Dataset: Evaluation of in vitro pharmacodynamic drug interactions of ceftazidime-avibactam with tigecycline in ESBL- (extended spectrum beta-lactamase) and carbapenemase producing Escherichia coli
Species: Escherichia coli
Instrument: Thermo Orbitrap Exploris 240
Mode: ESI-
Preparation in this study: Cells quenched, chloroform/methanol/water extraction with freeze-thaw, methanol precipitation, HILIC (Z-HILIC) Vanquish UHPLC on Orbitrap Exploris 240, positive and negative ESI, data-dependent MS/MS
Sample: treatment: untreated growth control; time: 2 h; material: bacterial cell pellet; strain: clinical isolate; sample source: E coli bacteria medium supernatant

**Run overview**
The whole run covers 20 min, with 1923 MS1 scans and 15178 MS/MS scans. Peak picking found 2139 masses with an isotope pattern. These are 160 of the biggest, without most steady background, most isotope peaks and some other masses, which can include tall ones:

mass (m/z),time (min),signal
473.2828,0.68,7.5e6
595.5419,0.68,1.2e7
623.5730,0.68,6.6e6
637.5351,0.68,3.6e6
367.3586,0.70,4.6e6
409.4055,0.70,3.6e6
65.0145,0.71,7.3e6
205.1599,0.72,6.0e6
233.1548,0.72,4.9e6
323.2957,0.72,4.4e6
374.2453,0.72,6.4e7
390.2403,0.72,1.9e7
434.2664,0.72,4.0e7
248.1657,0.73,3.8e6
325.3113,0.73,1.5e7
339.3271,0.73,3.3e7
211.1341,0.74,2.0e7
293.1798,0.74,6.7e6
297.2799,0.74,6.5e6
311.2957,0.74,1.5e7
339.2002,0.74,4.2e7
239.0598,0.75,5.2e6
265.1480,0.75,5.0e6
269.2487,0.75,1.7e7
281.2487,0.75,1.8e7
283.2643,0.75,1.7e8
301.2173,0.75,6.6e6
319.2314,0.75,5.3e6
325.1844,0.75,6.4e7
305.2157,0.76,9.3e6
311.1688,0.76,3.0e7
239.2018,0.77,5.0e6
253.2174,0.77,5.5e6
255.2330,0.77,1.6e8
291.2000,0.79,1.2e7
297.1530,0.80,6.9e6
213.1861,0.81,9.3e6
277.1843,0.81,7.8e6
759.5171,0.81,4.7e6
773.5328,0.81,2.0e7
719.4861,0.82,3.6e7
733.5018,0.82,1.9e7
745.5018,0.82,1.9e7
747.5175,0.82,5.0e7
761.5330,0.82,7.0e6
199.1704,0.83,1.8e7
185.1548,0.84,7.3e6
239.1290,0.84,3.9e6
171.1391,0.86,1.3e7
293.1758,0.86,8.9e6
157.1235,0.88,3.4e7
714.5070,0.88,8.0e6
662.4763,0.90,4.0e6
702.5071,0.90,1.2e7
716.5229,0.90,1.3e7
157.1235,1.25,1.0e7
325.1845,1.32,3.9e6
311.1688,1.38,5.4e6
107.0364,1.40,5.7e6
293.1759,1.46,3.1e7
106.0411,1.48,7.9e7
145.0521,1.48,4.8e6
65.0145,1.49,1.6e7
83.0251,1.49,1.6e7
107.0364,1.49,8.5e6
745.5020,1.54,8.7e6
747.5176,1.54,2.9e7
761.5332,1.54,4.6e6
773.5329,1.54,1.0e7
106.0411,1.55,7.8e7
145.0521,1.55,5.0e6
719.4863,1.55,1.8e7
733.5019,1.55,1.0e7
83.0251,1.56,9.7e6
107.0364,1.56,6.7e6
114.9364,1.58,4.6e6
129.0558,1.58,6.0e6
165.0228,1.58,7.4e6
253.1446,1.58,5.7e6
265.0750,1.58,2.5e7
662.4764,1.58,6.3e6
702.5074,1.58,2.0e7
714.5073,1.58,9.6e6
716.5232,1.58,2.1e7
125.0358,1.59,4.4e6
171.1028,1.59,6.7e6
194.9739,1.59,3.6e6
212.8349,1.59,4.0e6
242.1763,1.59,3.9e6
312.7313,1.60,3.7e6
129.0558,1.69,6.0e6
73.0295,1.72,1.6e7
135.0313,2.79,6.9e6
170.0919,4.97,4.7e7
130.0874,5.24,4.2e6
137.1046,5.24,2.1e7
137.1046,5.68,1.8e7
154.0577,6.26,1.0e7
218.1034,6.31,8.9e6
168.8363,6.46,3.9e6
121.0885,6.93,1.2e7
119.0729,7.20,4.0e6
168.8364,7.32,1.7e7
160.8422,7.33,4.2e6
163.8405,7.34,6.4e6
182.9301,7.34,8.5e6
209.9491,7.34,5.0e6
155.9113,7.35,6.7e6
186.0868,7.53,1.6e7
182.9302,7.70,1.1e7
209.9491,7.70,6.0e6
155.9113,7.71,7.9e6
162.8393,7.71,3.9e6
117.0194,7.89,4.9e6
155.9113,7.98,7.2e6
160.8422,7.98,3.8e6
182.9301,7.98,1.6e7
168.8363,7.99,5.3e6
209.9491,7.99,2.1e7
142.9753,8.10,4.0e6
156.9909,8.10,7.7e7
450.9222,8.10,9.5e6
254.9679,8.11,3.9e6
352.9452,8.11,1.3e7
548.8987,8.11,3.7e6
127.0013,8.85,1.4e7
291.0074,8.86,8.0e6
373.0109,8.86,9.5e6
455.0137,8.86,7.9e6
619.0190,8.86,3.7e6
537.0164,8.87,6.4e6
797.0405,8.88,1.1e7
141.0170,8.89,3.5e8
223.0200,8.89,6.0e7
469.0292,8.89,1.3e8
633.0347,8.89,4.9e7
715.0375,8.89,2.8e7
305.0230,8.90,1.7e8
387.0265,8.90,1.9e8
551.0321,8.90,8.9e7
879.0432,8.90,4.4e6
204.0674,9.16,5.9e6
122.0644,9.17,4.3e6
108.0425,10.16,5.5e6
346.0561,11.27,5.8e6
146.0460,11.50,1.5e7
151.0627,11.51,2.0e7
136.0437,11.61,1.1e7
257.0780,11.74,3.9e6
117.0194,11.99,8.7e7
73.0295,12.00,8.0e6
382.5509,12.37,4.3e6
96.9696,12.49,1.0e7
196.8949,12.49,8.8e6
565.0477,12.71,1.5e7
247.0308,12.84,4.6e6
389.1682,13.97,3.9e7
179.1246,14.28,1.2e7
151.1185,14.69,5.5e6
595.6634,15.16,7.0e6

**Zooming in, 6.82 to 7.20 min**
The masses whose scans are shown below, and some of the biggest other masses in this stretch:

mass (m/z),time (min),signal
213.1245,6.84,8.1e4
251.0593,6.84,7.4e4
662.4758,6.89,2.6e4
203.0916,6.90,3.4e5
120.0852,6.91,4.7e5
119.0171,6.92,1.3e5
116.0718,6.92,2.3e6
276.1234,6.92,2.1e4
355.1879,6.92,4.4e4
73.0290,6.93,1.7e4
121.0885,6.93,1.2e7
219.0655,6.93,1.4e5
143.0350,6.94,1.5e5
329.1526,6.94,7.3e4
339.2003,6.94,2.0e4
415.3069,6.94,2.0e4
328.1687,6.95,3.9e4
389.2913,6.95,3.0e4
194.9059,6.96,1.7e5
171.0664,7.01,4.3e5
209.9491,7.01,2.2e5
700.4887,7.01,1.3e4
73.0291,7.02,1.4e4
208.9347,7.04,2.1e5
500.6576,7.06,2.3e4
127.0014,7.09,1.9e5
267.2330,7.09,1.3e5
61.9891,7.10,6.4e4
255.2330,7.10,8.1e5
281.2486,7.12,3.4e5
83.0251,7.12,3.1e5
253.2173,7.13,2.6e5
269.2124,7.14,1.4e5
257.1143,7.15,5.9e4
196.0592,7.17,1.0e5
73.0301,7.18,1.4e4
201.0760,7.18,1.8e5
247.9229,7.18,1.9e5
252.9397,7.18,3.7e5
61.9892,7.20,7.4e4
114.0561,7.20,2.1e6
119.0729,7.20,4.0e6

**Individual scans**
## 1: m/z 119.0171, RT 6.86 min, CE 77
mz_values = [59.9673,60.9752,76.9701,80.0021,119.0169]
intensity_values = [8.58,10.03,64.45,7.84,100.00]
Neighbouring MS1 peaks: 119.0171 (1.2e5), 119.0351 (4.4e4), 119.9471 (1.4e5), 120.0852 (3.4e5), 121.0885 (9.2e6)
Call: Tentative composition C4H7O2S-. Class: Sulfonyls. The spectrum may be mixed.
Peak assignments:
- 119.0169 C4H7O2S- (precursor)
- 76.9701 CHO2S- (C3H6 lost)
- 60.9752 CHOS- (C3H6O lost)

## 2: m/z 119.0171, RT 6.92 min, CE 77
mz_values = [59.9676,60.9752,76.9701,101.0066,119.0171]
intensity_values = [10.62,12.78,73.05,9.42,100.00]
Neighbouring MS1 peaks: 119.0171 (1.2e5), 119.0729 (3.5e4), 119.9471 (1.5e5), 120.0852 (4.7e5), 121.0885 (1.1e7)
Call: Tentative composition C4H7O2S-. Class: Sulfonyls. The spectrum may be mixed.
Peak assignments:
- 119.0171 C4H7O2S- (precursor)
- 101.0066 C4H5OS- (H2O lost)
- 76.9701 CHO2S- (C3H6 lost)
- 60.9752 CHOS- (C3H6O lost)

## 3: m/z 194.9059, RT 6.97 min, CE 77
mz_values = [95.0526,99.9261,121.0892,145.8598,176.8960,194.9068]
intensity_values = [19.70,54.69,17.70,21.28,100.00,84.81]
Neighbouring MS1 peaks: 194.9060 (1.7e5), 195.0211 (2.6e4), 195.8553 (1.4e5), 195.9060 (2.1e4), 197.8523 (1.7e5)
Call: Likely inorganic or metal-containing ion.

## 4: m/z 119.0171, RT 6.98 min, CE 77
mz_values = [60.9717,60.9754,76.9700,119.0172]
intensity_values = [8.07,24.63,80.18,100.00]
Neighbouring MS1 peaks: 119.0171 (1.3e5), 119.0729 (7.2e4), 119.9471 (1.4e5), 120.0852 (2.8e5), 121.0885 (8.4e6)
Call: Tentative composition C4H7O2S-. Class: Sulfonyls. The spectrum may be mixed.
Peak assignments:
- 119.0172 C4H7O2S- (precursor)
- 76.9700 CHO2S- (C3H6 lost)
- 60.9754 CHOS- (C3H6O lost)

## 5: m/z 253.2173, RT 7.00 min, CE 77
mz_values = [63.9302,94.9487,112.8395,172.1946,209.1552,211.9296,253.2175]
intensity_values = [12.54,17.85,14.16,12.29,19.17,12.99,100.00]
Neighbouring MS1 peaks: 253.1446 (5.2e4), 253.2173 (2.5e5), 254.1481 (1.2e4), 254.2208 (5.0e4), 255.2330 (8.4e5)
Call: A weak lead: FA 16:1, C16H30O2, [M-H]-.

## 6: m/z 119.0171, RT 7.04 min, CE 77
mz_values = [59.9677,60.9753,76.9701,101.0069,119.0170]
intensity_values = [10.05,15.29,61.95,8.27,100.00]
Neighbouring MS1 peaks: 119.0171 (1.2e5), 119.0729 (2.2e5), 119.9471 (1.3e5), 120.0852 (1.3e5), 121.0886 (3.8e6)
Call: Tentative composition C4H7O2S-. Class: Sulfonyls. The spectrum may be mixed.
Peak assignments:
- 119.0170 C4H7O2S- (precursor)
- 101.0069 C4H5OS- (H2O lost)
- 76.9701 CHO2S- (C3H6 lost)
- 60.9753 CHOS- (C3H6O lost)

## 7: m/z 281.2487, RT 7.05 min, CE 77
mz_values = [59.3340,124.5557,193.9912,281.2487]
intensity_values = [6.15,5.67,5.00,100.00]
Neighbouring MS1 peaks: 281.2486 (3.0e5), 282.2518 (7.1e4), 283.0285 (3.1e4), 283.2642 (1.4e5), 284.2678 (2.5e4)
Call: The ion is C18H33O2-. A better scan would help confirm this.

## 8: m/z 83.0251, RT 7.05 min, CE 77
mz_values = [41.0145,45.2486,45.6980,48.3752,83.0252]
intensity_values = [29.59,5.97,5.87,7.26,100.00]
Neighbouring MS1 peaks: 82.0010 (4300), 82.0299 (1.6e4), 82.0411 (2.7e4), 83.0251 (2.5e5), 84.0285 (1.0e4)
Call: C3H3N2O-; most likely C3H4N2O as [M-H]-. No structure assigned. A better scan would help confirm this.
Chance of each structure for C3H4N2O [M-H]-:
- N-cyanoacetamide, CC(=O)NC#N: 0.43
- none of these: 0.57

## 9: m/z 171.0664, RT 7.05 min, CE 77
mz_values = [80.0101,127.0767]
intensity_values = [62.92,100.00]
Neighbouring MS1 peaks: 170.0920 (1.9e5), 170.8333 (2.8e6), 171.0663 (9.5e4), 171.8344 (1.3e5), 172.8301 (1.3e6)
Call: C8H11O4-; most likely C8H12O4 as [M-H]-. No structure assigned. A better scan would help confirm this. The spectrum may be mixed.
Peak assignments:
- 127.0767 C7H11O2- (CO2 lost)
Chance of each structure for C8H12O4 [M-H]-:
- 1,4-Cyclohexanedicarboxylic acid, O=C(O)C1CCC(C(=O)O)CC1: 0.27
- none of these: 0.73

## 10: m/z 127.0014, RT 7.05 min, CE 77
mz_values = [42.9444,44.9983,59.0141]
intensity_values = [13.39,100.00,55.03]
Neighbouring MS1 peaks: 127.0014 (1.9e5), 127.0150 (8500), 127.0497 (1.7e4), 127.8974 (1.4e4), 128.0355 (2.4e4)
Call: Reads as salt cluster ion (C3H4O4Na-). A better scan would help confirm this.

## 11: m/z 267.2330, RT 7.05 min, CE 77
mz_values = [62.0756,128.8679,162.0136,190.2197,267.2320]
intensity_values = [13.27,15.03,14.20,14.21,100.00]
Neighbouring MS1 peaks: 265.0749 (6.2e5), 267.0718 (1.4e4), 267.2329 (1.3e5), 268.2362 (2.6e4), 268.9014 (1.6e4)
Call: Tentative composition C17H31O2-.

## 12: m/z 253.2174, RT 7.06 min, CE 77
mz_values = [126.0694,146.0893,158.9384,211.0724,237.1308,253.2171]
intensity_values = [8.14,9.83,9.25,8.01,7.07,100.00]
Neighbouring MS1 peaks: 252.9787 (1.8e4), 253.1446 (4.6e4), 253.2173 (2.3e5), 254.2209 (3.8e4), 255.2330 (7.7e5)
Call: Tentative composition C16H29O2-.

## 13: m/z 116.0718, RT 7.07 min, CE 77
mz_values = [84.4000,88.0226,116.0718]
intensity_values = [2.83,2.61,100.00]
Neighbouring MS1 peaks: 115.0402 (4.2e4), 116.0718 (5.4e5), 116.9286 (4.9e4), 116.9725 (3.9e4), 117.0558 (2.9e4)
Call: The ion is C5H10NO2-. A better scan would help confirm this.

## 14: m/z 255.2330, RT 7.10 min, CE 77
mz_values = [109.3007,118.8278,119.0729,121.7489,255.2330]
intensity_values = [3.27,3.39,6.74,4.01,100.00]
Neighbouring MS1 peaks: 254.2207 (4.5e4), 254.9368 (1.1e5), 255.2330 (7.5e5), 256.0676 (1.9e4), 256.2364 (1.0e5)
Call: The ion is C16H31O2-. A better scan would help confirm this.

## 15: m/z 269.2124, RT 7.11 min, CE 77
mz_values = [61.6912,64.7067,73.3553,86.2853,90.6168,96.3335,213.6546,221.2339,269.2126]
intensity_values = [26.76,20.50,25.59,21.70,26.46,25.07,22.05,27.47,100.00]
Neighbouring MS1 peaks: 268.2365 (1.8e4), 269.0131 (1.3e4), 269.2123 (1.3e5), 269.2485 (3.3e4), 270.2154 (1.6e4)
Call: Tentative composition C16H29O3-. A better scan would help confirm this. Some main peaks are unassigned, so the spectrum may be mixed.

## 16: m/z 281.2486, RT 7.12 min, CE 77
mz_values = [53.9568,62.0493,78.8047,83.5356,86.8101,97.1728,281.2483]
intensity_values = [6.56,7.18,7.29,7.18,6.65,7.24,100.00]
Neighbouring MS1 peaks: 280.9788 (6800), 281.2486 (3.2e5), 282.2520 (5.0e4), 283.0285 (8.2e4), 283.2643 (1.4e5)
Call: The ion is C18H33O2-. A better scan would help confirm this.

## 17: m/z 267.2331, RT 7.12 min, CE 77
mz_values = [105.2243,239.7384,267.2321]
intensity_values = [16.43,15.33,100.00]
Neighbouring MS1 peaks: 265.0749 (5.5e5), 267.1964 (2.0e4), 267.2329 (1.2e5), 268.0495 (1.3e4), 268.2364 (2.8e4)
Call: Tentative composition C17H31O2-. A better scan would help confirm this.

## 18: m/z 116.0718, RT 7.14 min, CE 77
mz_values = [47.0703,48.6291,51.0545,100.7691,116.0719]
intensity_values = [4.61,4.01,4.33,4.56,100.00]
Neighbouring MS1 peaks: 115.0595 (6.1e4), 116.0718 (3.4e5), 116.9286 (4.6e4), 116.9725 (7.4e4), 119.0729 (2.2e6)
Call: The ion is C5H10NO2-. A better scan would help confirm this.

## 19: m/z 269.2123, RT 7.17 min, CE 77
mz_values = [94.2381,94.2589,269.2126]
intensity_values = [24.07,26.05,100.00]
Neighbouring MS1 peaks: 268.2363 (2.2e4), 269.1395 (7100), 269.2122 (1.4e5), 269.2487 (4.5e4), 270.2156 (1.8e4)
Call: The ion is C16H29O3-. May be an in-source fragment.

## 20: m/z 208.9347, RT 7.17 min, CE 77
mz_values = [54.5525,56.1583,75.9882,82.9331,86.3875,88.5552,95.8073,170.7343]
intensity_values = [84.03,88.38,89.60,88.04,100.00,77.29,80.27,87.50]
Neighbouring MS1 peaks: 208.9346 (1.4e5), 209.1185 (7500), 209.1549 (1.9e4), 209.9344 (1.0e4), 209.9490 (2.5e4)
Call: Likely inorganic or metal-containing ion. A better scan would help confirm this.

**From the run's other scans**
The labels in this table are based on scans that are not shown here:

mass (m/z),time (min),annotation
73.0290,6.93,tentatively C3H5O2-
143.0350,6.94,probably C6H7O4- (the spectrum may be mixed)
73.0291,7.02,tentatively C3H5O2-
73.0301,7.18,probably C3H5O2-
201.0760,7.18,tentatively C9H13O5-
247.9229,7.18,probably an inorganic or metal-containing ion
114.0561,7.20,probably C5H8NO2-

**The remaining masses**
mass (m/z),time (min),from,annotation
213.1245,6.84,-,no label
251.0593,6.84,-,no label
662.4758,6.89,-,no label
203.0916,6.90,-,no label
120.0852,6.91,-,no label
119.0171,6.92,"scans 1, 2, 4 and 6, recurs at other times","tentatively C4H7O2S- (the spectrum may be mixed) (perhaps background, or a peak's tail)"
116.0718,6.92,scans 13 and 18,probably C5H10NO2-
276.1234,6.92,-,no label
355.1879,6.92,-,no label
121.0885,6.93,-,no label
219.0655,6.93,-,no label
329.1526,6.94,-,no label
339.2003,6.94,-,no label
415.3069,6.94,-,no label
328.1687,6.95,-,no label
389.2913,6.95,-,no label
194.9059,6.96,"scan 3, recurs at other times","probably an inorganic or metal-containing ion (perhaps background, or a peak's tail)"
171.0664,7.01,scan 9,probably C8H12O4 [M-H]- (the spectrum may be mixed)
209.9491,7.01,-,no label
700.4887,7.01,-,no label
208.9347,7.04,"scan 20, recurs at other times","probably an inorganic or metal-containing ion (perhaps background, or a peak's tail)"
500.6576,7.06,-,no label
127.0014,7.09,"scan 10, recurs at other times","probably a salt cluster ion (perhaps background, or a peak's tail)"
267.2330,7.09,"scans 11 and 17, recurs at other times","tentatively C17H31O2- (perhaps background, or a peak's tail)"
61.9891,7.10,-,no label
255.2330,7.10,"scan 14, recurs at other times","probably C16H31O2- (perhaps background, or a peak's tail)"
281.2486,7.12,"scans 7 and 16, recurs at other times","probably C18H33O2- (perhaps background, or a peak's tail)"
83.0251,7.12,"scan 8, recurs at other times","probably C3H4N2O [M-H]- (perhaps background, or a peak's tail)"
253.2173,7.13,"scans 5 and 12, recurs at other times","tentatively FA 16:1, C16H30O2 [M-H]- (perhaps background, or a peak's tail)"
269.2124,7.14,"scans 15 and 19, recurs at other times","tentatively C16H29O3- (the spectrum may be mixed) (perhaps background, or a peak's tail)"
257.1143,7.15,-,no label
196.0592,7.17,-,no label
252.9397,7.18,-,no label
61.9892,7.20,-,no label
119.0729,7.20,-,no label